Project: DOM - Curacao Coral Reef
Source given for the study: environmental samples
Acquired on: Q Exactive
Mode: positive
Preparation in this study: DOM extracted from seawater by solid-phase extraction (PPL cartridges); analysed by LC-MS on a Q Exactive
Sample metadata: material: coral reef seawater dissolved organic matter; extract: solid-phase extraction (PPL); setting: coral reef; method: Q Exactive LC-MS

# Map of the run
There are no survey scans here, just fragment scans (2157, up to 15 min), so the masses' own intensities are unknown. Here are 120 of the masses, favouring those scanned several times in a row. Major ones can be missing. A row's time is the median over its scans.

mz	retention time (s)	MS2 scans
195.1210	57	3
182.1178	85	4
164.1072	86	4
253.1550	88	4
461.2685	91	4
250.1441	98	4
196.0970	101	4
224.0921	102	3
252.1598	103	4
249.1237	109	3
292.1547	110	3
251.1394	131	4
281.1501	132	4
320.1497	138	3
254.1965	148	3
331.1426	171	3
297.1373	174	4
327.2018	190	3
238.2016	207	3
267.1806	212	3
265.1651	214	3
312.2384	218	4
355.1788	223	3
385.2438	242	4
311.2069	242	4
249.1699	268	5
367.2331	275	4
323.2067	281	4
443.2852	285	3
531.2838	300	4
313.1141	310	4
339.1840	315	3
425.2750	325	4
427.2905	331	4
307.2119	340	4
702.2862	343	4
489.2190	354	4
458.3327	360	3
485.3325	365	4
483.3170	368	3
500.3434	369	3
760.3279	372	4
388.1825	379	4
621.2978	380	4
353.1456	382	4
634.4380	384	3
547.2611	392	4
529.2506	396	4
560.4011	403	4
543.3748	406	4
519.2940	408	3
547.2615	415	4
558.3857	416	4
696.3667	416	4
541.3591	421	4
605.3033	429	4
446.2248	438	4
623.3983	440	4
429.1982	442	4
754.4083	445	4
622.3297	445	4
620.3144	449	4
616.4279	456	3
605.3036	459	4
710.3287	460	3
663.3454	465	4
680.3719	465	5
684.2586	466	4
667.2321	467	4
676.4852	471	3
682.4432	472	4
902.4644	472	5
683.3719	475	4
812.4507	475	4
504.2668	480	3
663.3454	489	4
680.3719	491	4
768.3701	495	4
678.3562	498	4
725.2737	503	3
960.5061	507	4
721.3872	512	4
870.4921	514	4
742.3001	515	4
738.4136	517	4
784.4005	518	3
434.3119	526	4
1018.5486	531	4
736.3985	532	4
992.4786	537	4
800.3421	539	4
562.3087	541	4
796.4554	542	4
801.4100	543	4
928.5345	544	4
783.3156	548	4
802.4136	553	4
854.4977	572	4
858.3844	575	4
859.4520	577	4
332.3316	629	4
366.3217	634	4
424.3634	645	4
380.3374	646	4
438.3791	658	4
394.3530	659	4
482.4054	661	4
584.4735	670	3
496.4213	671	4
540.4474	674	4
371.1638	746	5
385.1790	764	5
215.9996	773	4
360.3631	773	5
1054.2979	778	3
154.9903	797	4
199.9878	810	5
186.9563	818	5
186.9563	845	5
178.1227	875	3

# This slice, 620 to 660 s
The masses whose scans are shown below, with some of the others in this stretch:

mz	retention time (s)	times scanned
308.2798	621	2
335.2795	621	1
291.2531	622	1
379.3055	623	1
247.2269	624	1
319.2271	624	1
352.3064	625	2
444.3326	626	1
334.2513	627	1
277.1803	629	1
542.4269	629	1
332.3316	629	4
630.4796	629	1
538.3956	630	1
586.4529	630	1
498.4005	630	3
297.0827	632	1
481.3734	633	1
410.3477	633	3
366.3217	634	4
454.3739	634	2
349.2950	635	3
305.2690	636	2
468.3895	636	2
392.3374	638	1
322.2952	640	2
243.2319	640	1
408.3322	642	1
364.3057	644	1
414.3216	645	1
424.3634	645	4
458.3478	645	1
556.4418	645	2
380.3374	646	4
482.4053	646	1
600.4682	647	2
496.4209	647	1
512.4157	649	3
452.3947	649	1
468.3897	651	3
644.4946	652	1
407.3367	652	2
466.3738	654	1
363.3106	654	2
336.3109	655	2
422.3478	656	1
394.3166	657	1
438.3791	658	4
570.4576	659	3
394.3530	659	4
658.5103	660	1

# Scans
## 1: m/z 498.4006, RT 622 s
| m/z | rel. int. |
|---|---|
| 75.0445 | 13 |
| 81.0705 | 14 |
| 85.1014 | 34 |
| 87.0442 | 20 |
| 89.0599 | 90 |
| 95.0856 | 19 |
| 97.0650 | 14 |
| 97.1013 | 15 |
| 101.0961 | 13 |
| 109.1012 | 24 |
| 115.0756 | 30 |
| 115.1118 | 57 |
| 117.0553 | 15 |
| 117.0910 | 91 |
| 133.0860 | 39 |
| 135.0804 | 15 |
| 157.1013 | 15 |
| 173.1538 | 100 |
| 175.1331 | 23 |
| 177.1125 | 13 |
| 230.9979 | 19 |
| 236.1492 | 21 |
The ion is C25H56NO8+. This scan alone may not settle the call. Confidence 0.92.
Peak formulas, by exact mass:
236.1492 = C10H22NO5+
177.1125 = C8H17O4+
175.1331 = C9H19O3+
173.1538 = C10H21O2+
157.1013 = C12H13+
135.0804 = C9H11O+
133.0860 = C6H13O3+
117.0910 = C6H13O2+
117.0553 = C5H9O3+
115.1118 = C7H15O+
115.0756 = C6H11O2+
109.1012 = C8H13+
101.0961 = C6H13O+
97.1013 = C7H13+
97.0650 = C6H9O+
95.0856 = C7H11+
89.0599 = C4H9O2+
87.0442 = C4H7O2+
85.1014 = C6H13+
81.0705 = C6H9+
75.0445 = C3H7O2+

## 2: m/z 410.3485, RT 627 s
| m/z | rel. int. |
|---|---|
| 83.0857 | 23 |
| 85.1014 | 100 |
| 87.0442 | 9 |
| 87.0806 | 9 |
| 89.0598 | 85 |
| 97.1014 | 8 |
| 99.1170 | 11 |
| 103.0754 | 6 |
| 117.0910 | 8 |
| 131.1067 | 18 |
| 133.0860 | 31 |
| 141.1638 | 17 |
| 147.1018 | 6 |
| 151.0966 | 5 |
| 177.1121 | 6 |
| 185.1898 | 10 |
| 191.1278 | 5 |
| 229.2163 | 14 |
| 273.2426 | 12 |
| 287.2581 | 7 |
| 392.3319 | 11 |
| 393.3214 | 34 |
Tentatively 2-[2-[2-[2-(2-undecoxyethoxy)ethoxy]ethoxy]ethoxy]ethanol, CCCCCCCCCCCOCCOCCOCCOCCOCCO or a related isomer (C21H44O6, [M+NH4]+). Confidence 0.51. Class: Organooxygen compounds.
Peak formulas, by exact mass:
393.3214 = C21H45O6+
191.1278 = C9H19O4+
185.1898 = C12H25O+
151.0966 = C6H15O4+
147.1018 = C7H15O3+
141.1638 = C10H21+
131.1067 = C7H15O2+
117.0910 = C6H13O2+
103.0754 = C5H11O2+
99.1170 = C7H15+
97.1014 = C7H13+
87.0806 = C5H11O+
87.0442 = C4H7O2+
85.1014 = C6H13+
83.0857 = C6H11+

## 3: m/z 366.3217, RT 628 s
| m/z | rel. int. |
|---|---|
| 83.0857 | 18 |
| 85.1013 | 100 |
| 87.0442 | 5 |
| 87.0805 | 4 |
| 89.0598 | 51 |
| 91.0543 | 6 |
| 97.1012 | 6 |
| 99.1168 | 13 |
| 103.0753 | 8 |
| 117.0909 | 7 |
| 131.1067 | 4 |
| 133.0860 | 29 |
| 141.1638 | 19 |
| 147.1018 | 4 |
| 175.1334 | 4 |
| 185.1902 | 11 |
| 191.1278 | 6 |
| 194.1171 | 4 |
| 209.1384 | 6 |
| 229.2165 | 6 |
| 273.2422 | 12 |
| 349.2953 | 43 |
Losses from the precursor: NH3 to 349.2953. Fragments with one fitting formula: 141.1638 C10H21+, 133.0860 C6H13O3+, 117.0909 C6H13O2+, 103.0753 C5H11O2+, 99.1168 C7H15+, 97.1012 C7H13+, 91.0543 C7H7+, 89.0598 C4H9O2+, 87.0442 C4H7O2+, 85.1013 C6H13+, 83.0857 C6H11+.

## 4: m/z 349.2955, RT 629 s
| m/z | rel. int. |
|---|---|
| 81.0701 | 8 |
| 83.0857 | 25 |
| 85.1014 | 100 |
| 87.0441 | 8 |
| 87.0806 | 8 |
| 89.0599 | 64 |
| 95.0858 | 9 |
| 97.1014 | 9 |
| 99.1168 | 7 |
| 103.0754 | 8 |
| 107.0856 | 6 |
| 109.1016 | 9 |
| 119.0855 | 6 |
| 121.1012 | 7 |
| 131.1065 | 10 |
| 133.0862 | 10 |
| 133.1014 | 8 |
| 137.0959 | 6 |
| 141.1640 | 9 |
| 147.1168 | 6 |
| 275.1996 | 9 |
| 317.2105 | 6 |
Ion C19H41O5+, likely [M+H]+ of C19H40O5; structure open. Confidence 0.93. Class: Organooxygen compounds.
Structure candidates for C19H40O5 [M+H]+, most likely first:
0.08 CCCCCCCCCCOCCOCCOCCOCC(C)O (in silico)
0.03 CCCCCCCCCCOCC(C)OCCOCCOCCO (in silico)
0.03 CCCCCCCCCCOCCOCCOCCOCCCO (in silico)
0.86 none of these
Peak formulas, by exact mass:
147.1168 = C11H15+
141.1640 = C10H21+
137.0959 = C9H13O+
133.1014 = C10H13+
131.1065 = C7H15O2+
121.1012 = C9H13+
119.0855 = C9H11+
109.1016 = C8H13+
107.0856 = C8H11+
103.0754 = C5H11O2+
99.1168 = C7H15+
97.1014 = C7H13+
95.0858 = C7H11+
87.0806 = C5H11O+
87.0441 = C4H7O2+
85.1014 = C6H13+
83.0857 = C6H11+
81.0701 = C6H9+

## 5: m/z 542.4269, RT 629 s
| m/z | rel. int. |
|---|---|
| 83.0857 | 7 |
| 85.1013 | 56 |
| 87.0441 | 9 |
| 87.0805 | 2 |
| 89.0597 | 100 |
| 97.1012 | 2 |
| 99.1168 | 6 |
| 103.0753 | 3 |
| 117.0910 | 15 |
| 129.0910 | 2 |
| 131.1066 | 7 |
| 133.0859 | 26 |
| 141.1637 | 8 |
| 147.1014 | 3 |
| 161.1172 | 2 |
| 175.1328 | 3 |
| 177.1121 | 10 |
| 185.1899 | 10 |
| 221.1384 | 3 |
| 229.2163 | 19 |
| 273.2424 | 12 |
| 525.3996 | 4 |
Tentatively CCCCCCCCCCCOCCOCCOCCOCCOCCOCCOCCOCCO or a related isomer (C27H56O9, [M+NH4]+). Confidence 0.50. Class: Organooxygen compounds.
Peak formulas, by exact mass:
273.2424 = C16H33O3+
229.2163 = C14H29O2+
185.1899 = C12H25O+
177.1121 = C8H17O4+
141.1637 = C10H21+
133.0859 = C6H13O3+
131.1066 = C7H15O2+
117.0910 = C6H13O2+
99.1168 = C7H15+
89.0597 = C4H9O2+
87.0441 = C4H7O2+
85.1013 = C6H13+
83.0857 = C6H11+

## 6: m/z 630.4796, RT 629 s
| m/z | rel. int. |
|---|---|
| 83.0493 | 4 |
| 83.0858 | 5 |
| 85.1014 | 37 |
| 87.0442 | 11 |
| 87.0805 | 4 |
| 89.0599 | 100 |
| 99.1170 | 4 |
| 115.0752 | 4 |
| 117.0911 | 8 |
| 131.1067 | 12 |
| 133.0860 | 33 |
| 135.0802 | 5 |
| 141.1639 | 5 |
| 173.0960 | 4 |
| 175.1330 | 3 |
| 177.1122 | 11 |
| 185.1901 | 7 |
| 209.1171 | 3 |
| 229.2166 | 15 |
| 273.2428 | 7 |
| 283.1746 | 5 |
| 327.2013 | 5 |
Tentatively CCCCCCCCCCCOCCOCCOCCOCCOCCOCCOCCOCCOCCOCCO or a related isomer (C31H64O11, [M+NH4]+). Confidence 0.52. Class: Organooxygen compounds.
Peak formulas, by exact mass:
327.2013 = C14H31O8+
283.1746 = C12H27O7+
273.2428 = C16H33O3+
229.2166 = C14H29O2+
185.1901 = C12H25O+
177.1122 = C8H17O4+
173.0960 = C12H13O+
141.1639 = C10H21+
135.0802 = C9H11O+
133.0860 = C6H13O3+
131.1067 = C7H15O2+
117.0911 = C6H13O2+
115.0752 = C6H11O2+
89.0599 = C4H9O2+
87.0442 = C4H7O2+
85.1014 = C6H13+
83.0858 = C6H11+
83.0493 = C5H7O+

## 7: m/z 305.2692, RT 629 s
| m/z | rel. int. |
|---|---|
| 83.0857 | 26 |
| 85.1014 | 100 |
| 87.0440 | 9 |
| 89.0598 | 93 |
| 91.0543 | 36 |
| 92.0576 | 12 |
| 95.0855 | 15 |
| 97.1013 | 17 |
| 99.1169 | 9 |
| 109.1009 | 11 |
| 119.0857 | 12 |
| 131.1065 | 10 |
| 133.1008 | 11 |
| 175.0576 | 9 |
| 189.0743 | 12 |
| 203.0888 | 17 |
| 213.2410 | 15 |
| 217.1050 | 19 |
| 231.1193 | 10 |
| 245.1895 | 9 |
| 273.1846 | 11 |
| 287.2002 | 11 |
Ion C17H37O4+, likely [M+H]+ of C17H36O4; structure open. Confidence 0.82.
Peak formulas, by exact mass:
133.1008 = C10H13+
131.1065 = C7H15O2+
119.0857 = C9H11+
109.1009 = C8H13+
99.1169 = C7H15+
97.1013 = C7H13+
95.0855 = C7H11+
91.0543 = C7H7+
87.0440 = C4H7O2+
85.1014 = C6H13+
83.0857 = C6H11+

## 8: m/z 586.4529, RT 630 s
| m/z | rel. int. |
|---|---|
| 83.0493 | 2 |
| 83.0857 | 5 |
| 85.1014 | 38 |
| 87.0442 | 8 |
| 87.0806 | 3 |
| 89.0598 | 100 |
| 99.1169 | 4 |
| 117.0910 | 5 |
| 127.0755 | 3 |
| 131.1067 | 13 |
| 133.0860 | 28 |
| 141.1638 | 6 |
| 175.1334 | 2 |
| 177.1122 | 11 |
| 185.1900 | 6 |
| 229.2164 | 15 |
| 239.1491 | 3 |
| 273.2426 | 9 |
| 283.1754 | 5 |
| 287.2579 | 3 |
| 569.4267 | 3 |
Tentatively CCCCCCCCCCCOCCOCCOCCOCCOCCOCCOCCOCCOCCO or a related isomer (C29H60O10, [M+NH4]+). Confidence 0.51. Class: Organooxygen compounds.
Peak formulas, by exact mass:
283.1754 = C12H27O7+
273.2426 = C16H33O3+
229.2164 = C14H29O2+
185.1900 = C12H25O+
177.1122 = C8H17O4+
141.1638 = C10H21+
133.0860 = C6H13O3+
131.1067 = C7H15O2+
117.0910 = C6H13O2+
89.0598 = C4H9O2+
87.0442 = C4H7O2+
85.1014 = C6H13+
83.0857 = C6H11+

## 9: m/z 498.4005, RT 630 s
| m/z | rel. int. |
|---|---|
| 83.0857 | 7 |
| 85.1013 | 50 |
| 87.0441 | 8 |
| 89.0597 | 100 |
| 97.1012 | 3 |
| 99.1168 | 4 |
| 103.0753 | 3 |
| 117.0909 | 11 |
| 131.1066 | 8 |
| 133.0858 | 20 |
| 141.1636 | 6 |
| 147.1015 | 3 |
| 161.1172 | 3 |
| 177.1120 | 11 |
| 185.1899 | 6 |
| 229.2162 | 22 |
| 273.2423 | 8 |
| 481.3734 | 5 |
Tentatively CCCCCCCCCCCOCCOCCOCCOCCOCCOCCOCCO or a related isomer (C25H52O8, [M+NH4]+). Confidence 0.51. Class: Organooxygen compounds.
Peak formulas, by exact mass:
481.3734 = C25H53O8+
273.2423 = C16H33O3+
229.2162 = C14H29O2+
185.1899 = C12H25O+
177.1120 = C8H17O4+
141.1636 = C10H21+
133.0858 = C6H13O3+
131.1066 = C7H15O2+
117.0909 = C6H13O2+
99.1168 = C7H15+
89.0597 = C4H9O2+
87.0441 = C4H7O2+
85.1013 = C6H13+
83.0857 = C6H11+

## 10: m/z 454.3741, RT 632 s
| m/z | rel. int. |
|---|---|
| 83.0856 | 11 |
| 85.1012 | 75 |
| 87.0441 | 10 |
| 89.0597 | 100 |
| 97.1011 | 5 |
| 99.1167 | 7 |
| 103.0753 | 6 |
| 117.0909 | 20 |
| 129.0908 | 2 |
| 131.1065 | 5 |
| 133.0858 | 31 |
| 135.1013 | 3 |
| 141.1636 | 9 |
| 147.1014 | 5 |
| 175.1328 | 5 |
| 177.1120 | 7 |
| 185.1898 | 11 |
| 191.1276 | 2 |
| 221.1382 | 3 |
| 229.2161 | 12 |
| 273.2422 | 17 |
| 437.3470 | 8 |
Tentatively CCCCCCCCCCCOCCOCCOCCOCCOCCOCCO or a related isomer (C23H48O7, [M+NH4]+). Confidence 0.51.
Peak formulas, by exact mass:
437.3470 = C23H49O7+
229.2161 = C14H29O2+
185.1898 = C12H25O+
177.1120 = C8H17O4+
175.1328 = C9H19O3+
147.1014 = C7H15O3+
141.1636 = C10H21+
133.0858 = C6H13O3+
131.1065 = C7H15O2+
117.0909 = C6H13O2+
103.0753 = C5H11O2+
99.1167 = C7H15+
97.1011 = C7H13+
89.0597 = C4H9O2+
87.0441 = C4H7O2+
85.1012 = C6H13+
83.0856 = C6H11+

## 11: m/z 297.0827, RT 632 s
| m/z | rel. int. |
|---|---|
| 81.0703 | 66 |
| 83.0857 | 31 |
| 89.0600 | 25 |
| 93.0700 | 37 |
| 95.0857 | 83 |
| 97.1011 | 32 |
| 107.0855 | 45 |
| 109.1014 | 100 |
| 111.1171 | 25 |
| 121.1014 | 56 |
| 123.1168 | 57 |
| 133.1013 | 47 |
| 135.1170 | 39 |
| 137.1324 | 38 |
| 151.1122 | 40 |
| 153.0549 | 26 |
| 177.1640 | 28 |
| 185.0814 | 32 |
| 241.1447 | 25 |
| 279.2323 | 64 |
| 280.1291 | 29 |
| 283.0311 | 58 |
Fragments with one fitting formula: 133.1013 C10H13+, 107.0855 C8H11+, 95.0857 C7H11+, 93.0700 C7H9+, 89.0600 C4H9O2+, 83.0857 C6H11+, 81.0703 C6H9+.

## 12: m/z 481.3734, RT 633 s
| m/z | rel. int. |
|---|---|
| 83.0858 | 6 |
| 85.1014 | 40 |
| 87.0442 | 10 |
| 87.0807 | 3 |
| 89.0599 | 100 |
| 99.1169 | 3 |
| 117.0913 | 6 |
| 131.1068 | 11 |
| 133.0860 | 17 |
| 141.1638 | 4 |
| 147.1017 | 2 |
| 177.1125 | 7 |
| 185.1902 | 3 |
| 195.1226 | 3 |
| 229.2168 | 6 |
Appears at about the same time as scan 9, and the two masses fit one molecule, C25H52O8, as [M+NH4]+ there and [M+H]+ here. That would make the ion C25H53O8+.
Structure candidates for C25H52O8 [M+H]+, most likely first:
0.06 CCCCCCCCCCOCCOCCOCCOCCOCCOCCOCCOC
0.06 CCCCCCCCCCOCCOCCOCC(C)OCCOCCOCCOCCO (in silico)
0.88 none of these
Peak formulas, by exact mass:
229.2168 = C14H29O2+
177.1125 = C8H17O4+
141.1638 = C10H21+
133.0860 = C6H13O3+
131.1068 = C7H15O2+
117.0913 = C6H13O2+
89.0599 = C4H9O2+
87.0442 = C4H7O2+
85.1014 = C6H13+
83.0858 = C6H11+

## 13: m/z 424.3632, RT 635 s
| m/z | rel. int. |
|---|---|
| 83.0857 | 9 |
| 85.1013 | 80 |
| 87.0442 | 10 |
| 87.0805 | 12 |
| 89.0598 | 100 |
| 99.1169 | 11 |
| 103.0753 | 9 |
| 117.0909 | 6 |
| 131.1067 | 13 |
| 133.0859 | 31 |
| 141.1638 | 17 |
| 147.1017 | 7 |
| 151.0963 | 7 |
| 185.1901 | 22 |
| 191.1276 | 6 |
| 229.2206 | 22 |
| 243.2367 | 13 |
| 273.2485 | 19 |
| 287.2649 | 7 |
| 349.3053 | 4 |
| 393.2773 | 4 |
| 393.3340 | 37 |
Tentatively Laureth-5, CCCCCCCCCCCCOCCOCCOCCOCCOCCO or a related isomer (C22H46O6, [M+NH4]+). Confidence 0.70. Class: Organooxygen compounds.
Peak formulas, by exact mass:
191.1276 = C9H19O4+
185.1901 = C12H25O+
151.0963 = C6H15O4+
147.1017 = C7H15O3+
141.1638 = C10H21+
131.1067 = C7H15O2+
117.0909 = C6H13O2+
103.0753 = C5H11O2+
99.1169 = C7H15+
87.0805 = C5H11O+
87.0442 = C4H7O2+
85.1013 = C6H13+
83.0857 = C6H11+

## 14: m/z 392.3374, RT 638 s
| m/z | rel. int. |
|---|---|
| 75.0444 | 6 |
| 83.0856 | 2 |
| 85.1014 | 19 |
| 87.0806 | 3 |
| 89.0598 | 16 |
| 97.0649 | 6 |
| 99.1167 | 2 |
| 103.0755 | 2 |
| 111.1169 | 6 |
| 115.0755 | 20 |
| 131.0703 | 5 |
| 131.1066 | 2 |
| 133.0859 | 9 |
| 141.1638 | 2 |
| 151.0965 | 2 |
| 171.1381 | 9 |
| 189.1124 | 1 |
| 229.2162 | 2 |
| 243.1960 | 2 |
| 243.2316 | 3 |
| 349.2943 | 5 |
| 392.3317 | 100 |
Candidate ion formulas, none certain: C21H46NO5+, score 0.85. If C21H46NO5+: peaks explained: 349.2943 C19H41O5+, 243.2316 C15H31O2+, 229.2162 C14H29O2+, 189.1124 C9H17O4+, 171.1381 C10H19O2+, 151.0965 C6H15O4+, 141.1638 C10H21+, 131.1066 C7H15O2+, 131.0703 C6H11O3+, 115.0755 C6H11O2+, 111.1169 C8H15+, 103.0755 C5H11O2+, 99.1167 C7H15+, 97.0649 C6H9O+, 87.0806 C5H11O+, 85.1014 C6H13+, 83.0856 C6H11+, 75.0444 C3H7O2+.

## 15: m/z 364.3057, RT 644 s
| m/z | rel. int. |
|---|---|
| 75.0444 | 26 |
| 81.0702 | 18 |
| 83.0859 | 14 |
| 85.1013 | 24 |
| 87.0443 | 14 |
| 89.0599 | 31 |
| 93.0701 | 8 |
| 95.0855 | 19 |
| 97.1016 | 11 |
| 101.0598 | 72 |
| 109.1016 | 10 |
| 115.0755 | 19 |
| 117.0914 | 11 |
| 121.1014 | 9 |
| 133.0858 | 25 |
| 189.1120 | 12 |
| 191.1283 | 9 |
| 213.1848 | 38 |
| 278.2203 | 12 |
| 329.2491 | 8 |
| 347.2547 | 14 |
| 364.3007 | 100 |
Fragments with one fitting formula: 133.0858 C6H13O3+, 121.1014 C9H13+, 117.0914 C6H13O2+, 115.0755 C6H11O2+, 109.1016 C8H13+, 101.0598 C5H9O2+, 97.1016 C7H13+, 95.0855 C7H11+, 93.0701 C7H9+, 89.0599 C4H9O2+, 87.0443 C4H7O2+, 85.1013 C6H13+, 83.0859 C6H11+, 81.0702 C6H9+, 75.0444 C3H7O2+. Candidate ion formulas, none certain: C19H42NO5+, score 0.47.

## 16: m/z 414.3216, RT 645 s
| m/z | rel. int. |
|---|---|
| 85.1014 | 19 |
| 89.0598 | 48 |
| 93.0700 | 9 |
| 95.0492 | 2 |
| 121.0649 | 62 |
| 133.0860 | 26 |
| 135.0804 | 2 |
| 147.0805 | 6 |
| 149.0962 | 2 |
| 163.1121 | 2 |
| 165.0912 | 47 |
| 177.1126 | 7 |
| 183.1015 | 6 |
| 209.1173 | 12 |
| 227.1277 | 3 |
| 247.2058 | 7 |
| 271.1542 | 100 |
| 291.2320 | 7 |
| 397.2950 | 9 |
Ion C23H44NO5+, likely [M+NH4]+ of C23H40O5; structure open. Confidence 1.00.
Peak formulas, by exact mass:
397.2950 = C23H41O5+
271.1542 = C14H23O5+
209.1173 = C12H17O3+
183.1015 = C10H15O3+
165.0912 = C10H13O2+
147.0805 = C10H11O+
121.0649 = C8H9O+
93.0700 = C7H9+
85.1014 = C6H13+

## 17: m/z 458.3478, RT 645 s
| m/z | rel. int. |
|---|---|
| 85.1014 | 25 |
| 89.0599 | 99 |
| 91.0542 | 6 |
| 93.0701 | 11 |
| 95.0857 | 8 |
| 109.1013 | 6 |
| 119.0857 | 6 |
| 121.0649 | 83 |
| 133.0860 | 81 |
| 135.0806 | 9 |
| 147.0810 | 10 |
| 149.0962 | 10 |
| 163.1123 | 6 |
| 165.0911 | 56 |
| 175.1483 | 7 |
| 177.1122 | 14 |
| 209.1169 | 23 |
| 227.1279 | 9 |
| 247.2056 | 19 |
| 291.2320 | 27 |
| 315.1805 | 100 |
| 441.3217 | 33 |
Ion C25H48NO6+, likely [M+NH4]+ of C25H44O6; structure open. Confidence 0.99. Class: Benzene and substituted derivatives.
Structure candidates for C25H44O6 [M+NH4]+, most likely first:
0.28 CCCCCCC(C)(C)c1ccc(OCCOCCOCCOCCOCCO)cc1
0.14 CCCCCCCCCc1ccc(OCCOCCOCCOCCOCCO)cc1
0.58 none of these
Peak formulas, by exact mass:
441.3217 = C25H45O6+
315.1805 = C16H27O6+
247.2056 = C17H27O+
227.1279 = C12H19O4+
209.1169 = C12H17O3+
175.1483 = C13H19+
165.0911 = C10H13O2+
163.1123 = C11H15O+
149.0962 = C10H13O+
147.0810 = C10H11O+
135.0806 = C9H11O+
121.0649 = C8H9O+
119.0857 = C9H11+
109.1013 = C8H13+
95.0857 = C7H11+
93.0701 = C7H9+
91.0542 = C7H7+
85.1014 = C6H13+

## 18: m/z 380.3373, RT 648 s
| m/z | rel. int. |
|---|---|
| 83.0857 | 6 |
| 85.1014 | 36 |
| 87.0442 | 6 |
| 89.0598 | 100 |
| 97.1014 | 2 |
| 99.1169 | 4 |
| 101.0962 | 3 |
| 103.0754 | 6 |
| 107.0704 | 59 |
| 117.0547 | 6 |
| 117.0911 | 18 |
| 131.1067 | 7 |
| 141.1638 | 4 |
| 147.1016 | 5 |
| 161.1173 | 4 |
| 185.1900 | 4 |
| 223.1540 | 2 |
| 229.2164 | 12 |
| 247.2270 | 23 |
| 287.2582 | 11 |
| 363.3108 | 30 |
[M+NH4]+ of C20H42O5; probably 3,6,9,12-Tetraoxatetracosan-1-ol, CCCCCCCCCCCCOCCOCCOCCOCCO or a near isomer. Confidence 0.88. Class: Organooxygen compounds.
Structure candidates for C20H42O5 [M+NH4]+, most likely first:
0.31 3,6,9,12-Tetraoxatetracosan-1-ol, CCCCCCCCCCCCOCCOCCOCCOCCO
0.07 CCCCCCCCCCOCCOCCOCC(C)OCC(C)O (in silico)
0.62 none of these
Peak formulas, by exact mass:
363.3108 = C20H43O5+
287.2582 = C17H35O3+
247.2270 = C14H31O3+
147.1016 = C7H15O3+
141.1638 = C10H21+
131.1067 = C7H15O2+
117.0911 = C6H13O2+
117.0547 = C5H9O3+
107.0704 = C4H11O3+
103.0754 = C5H11O2+
87.0442 = C4H7O2+
85.1014 = C6H13+
83.0857 = C6H11+

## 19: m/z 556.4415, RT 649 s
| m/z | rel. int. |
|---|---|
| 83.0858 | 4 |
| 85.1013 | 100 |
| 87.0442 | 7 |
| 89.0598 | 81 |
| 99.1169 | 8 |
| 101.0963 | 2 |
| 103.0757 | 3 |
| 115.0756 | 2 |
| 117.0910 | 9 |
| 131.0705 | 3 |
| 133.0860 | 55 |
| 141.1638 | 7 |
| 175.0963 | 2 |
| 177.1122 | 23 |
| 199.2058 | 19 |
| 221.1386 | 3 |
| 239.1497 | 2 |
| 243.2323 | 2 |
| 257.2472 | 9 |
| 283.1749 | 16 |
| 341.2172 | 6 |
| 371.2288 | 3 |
Tentatively Octaethylene glycol monododecyl ether, CCCCCCCCCCCCOCCOCCOCCOCCOCCOCCOCCOCCO or a related isomer (C28H58O9, [M+NH4]+). Confidence 0.55. Class: Organooxygen compounds.
Peak formulas, by exact mass:
341.2172 = C15H33O8+
283.1749 = C12H27O7+
257.2472 = C16H33O2+
199.2058 = C13H27O+
177.1122 = C8H17O4+
141.1638 = C10H21+
133.0860 = C6H13O3+
117.0910 = C6H13O2+
99.1169 = C7H15+
89.0598 = C4H9O2+
87.0442 = C4H7O2+
85.1013 = C6H13+

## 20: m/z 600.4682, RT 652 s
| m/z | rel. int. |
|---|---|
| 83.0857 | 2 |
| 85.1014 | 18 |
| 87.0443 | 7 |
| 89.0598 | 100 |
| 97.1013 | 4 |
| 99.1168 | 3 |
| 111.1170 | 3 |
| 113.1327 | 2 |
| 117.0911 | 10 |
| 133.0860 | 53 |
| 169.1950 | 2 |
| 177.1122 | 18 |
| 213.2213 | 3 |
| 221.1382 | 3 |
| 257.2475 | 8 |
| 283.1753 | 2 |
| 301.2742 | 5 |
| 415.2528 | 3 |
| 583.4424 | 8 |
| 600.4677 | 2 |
Tentatively CCCCCCCCCCOCC(C)OCC(C)OCCOCCOCCOCCOCCOCCOCCO or a related isomer (C30H62O10, [M+NH4]+). Confidence 0.50. Class: Organooxygen compounds.
Peak formulas, by exact mass:
600.4677 = C30H66NO10+ precursor
583.4424 = C30H63O10+
301.2742 = C18H37O3+
257.2475 = C16H33O2+
177.1122 = C8H17O4+
133.0860 = C6H13O3+
117.0911 = C6H13O2+
97.1013 = C7H13+
89.0598 = C4H9O2+
87.0443 = C4H7O2+
85.1014 = C6H13+

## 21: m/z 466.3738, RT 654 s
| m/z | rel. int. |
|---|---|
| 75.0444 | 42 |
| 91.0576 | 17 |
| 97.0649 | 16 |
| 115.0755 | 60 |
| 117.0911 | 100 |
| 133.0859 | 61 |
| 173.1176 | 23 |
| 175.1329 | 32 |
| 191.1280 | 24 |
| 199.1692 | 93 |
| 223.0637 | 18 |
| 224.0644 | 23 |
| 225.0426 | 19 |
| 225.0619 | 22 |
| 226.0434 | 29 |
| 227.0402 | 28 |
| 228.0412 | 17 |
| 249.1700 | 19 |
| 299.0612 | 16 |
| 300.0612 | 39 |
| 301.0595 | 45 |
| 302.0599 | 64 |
Ion C24H52NO7+, likely [M+NH4]+ of C24H48O7; structure open. This scan alone may not settle the call. Confidence 0.89.
Peak formulas, by exact mass:
249.1700 = C12H25O5+
199.1692 = C12H23O2+
191.1280 = C9H19O4+
175.1329 = C9H19O3+
173.1176 = C9H17O3+
117.0911 = C6H13O2+
115.0755 = C6H11O2+
97.0649 = C6H9O+
75.0444 = C3H7O2+

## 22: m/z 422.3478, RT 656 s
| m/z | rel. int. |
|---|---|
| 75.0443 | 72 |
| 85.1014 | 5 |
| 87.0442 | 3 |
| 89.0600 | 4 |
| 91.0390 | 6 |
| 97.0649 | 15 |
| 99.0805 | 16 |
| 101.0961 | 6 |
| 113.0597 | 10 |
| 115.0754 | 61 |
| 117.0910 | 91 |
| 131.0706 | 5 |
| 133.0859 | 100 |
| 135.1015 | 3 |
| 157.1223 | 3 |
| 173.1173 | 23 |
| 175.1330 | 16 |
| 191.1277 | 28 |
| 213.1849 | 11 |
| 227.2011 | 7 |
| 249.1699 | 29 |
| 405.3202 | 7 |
Ion C22H48NO6+, likely [M+NH4]+ of C22H44O6; structure open. Confidence 0.87.
Peak formulas, by exact mass:
405.3202 = C22H45O6+
249.1699 = C12H25O5+
227.2011 = C14H27O2+
213.1849 = C13H25O2+
191.1277 = C9H19O4+
175.1330 = C9H19O3+
173.1173 = C9H17O3+
131.0706 = C6H11O3+
117.0910 = C6H13O2+
115.0754 = C6H11O2+
113.0597 = C6H9O2+
101.0961 = C6H13O+
99.0805 = C6H11O+
97.0649 = C6H9O+
91.0390 = C3H7O3+
85.1014 = C6H13+
75.0443 = C3H7O2+

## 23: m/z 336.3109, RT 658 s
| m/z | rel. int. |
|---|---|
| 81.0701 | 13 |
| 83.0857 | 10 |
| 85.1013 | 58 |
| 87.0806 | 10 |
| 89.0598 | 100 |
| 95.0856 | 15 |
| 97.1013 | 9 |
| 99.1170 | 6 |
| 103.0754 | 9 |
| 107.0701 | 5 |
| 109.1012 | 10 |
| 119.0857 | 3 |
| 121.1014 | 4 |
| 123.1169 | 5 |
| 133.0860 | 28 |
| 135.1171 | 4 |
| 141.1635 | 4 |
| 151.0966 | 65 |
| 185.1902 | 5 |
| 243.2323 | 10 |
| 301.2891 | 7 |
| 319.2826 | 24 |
Tentatively Triethylene Glycol Monododecyl Ether, CCCCCCCCCCCCOCCOCCOCCO or a related isomer (C18H38O4, [M+NH4]+). Confidence 0.69. Class: Organooxygen compounds.
Peak formulas, by exact mass:
243.2323 = C15H31O2+
151.0966 = C6H15O4+
141.1635 = C10H21+
123.1169 = C9H15+
121.1014 = C9H13+
109.1012 = C8H13+
107.0701 = C4H11O3+
103.0754 = C5H11O2+
99.1170 = C7H15+
97.1013 = C7H13+
95.0856 = C7H11+
87.0806 = C5H11O+
85.1013 = C6H13+
83.0857 = C6H11+
81.0701 = C6H9+

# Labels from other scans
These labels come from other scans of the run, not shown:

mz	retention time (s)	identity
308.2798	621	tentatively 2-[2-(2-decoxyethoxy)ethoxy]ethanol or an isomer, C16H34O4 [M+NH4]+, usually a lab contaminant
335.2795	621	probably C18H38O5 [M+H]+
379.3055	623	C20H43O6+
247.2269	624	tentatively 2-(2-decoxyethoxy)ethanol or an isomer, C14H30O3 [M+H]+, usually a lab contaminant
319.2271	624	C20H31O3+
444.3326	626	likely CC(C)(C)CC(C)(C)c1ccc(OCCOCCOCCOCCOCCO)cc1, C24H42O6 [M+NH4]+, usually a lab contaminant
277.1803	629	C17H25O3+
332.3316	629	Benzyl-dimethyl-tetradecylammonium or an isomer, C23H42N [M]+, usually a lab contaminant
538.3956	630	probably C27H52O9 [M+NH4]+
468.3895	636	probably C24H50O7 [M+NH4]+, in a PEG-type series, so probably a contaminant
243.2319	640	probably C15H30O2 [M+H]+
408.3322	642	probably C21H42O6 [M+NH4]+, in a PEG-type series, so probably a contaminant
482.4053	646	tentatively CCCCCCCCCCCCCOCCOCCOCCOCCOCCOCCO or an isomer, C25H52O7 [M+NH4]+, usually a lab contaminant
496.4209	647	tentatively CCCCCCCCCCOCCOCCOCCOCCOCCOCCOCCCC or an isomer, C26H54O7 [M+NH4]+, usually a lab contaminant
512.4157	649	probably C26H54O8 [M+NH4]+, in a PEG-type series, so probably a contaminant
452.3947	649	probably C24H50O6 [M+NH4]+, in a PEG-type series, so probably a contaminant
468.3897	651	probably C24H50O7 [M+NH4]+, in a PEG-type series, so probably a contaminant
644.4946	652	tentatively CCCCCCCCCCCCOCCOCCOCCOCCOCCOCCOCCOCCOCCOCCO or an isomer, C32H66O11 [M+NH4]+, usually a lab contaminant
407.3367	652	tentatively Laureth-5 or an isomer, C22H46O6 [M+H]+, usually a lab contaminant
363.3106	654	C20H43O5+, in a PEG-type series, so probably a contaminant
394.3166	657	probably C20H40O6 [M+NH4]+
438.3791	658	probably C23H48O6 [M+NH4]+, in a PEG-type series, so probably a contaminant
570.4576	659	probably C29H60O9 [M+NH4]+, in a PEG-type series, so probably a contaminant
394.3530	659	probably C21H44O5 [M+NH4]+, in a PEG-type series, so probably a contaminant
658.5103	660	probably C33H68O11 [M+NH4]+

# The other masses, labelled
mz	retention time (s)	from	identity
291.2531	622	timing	probably [M+H]+ of the molecule that gives 308.2798 (tentatively 2-[2-(2-decoxyethoxy)ethoxy]ethanol or an isomer), usually a lab contaminant
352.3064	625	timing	probably [M+NH4]+ of the molecule that gives 335.2795 (C18H38O5)
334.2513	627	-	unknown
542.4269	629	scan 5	tentatively CCCCCCCCCCCOCCOCCOCCOCCOCCOCCOCCOCCO or an isomer, C27H56O9 [M+NH4]+, usually a lab contaminant
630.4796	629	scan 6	tentatively CCCCCCCCCCCOCCOCCOCCOCCOCCOCCOCCOCCOCCOCCO or an isomer, C31H64O11 [M+NH4]+, usually a lab contaminant
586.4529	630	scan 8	tentatively CCCCCCCCCCCOCCOCCOCCOCCOCCOCCOCCOCCOCCO or an isomer, C29H60O10 [M+NH4]+, usually a lab contaminant
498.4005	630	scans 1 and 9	tentatively CCCCCCCCCCCOCCOCCOCCOCCOCCOCCOCCO or an isomer, C25H52O8 [M+NH4]+, usually a lab contaminant
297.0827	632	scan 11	unknown
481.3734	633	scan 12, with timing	probably [M+H]+ of the molecule that gives 498.4005 (tentatively CCCCCCCCCCCOCCOCCOCCOCCOCCOCCOCCO or an isomer), usually a lab contaminant
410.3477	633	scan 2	tentatively 2-[2-[2-[2-(2-undecoxyethoxy)ethoxy]ethoxy]ethoxy]ethanol or an isomer, C21H44O6 [M+NH4]+, usually a lab contaminant
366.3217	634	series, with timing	probably [M+NH4]+ of the molecule that gives 349.2950 (C19H40O5)
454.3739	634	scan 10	tentatively CCCCCCCCCCCOCCOCCOCCOCCOCCOCCO or an isomer, C23H48O7 [M+NH4]+, usually a lab contaminant
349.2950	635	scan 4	probably C19H40O5 [M+H]+
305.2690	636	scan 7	probably C17H36O4 [M+H]+
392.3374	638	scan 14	unknown
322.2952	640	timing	probably [M+NH4]+ of the molecule that gives 305.2690 (C17H36O4)
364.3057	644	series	probably an ethoxylated polymer, one of a series 44.026 Da apart in neutral mass
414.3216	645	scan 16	probably C23H40O5 [M+NH4]+, in a PEG-type series, so probably a contaminant
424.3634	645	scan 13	tentatively Laureth-5 or an isomer, C22H46O6 [M+NH4]+, usually a lab contaminant
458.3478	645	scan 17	probably C25H44O6 [M+NH4]+, in a PEG-type series, so probably a contaminant
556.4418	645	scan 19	tentatively Octaethylene glycol monododecyl ether or an isomer, C28H58O9 [M+NH4]+, usually a lab contaminant
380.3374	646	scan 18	likely 3,6,9,12-Tetraoxatetracosan-1-ol or an isomer, C20H42O5 [M+NH4]+, usually a lab contaminant
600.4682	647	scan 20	tentatively CCCCCCCCCCOCC(C)OCC(C)OCCOCCOCCOCCOCCOCCOCCO or an isomer, C30H62O10 [M+NH4]+, usually a lab contaminant
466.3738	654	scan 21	probably C24H48O7 [M+NH4]+
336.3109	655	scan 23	tentatively Triethylene Glycol Monododecyl Ether or an isomer, C18H38O4 [M+NH4]+, usually a lab contaminant
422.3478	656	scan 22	probably C22H44O6 [M+NH4]+

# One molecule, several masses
- At 621 s, 2 masses probably come from one molecule, tentatively 2-[2-(2-decoxyethoxy)ethoxy]ethanol or an isomer (C16H34O4), usually a lab contaminant: 308.2798 [M+NH4]+ and 291.2531 [M+H]+.
- At 621 s, 2 masses probably come from one molecule, C18H38O5: 335.2795 [M+H]+ and 352.3064 [M+NH4]+.
- At 630 s, 2 masses probably come from one molecule, tentatively CCCCCCCCCCCOCCOCCOCCOCCOCCOCCOCCO or an isomer (C25H52O8), usually a lab contaminant: 498.4005 [M+NH4]+ and 481.3734 [M+H]+.
- At 635 s, 2 masses probably come from one molecule, C19H40O5: 349.2950 [M+H]+ and 366.3217 [M+NH4]+.
- At 636 s, 2 masses probably come from one molecule, C17H36O4: 305.2690 [M+H]+ and 322.2952 [M+NH4]+.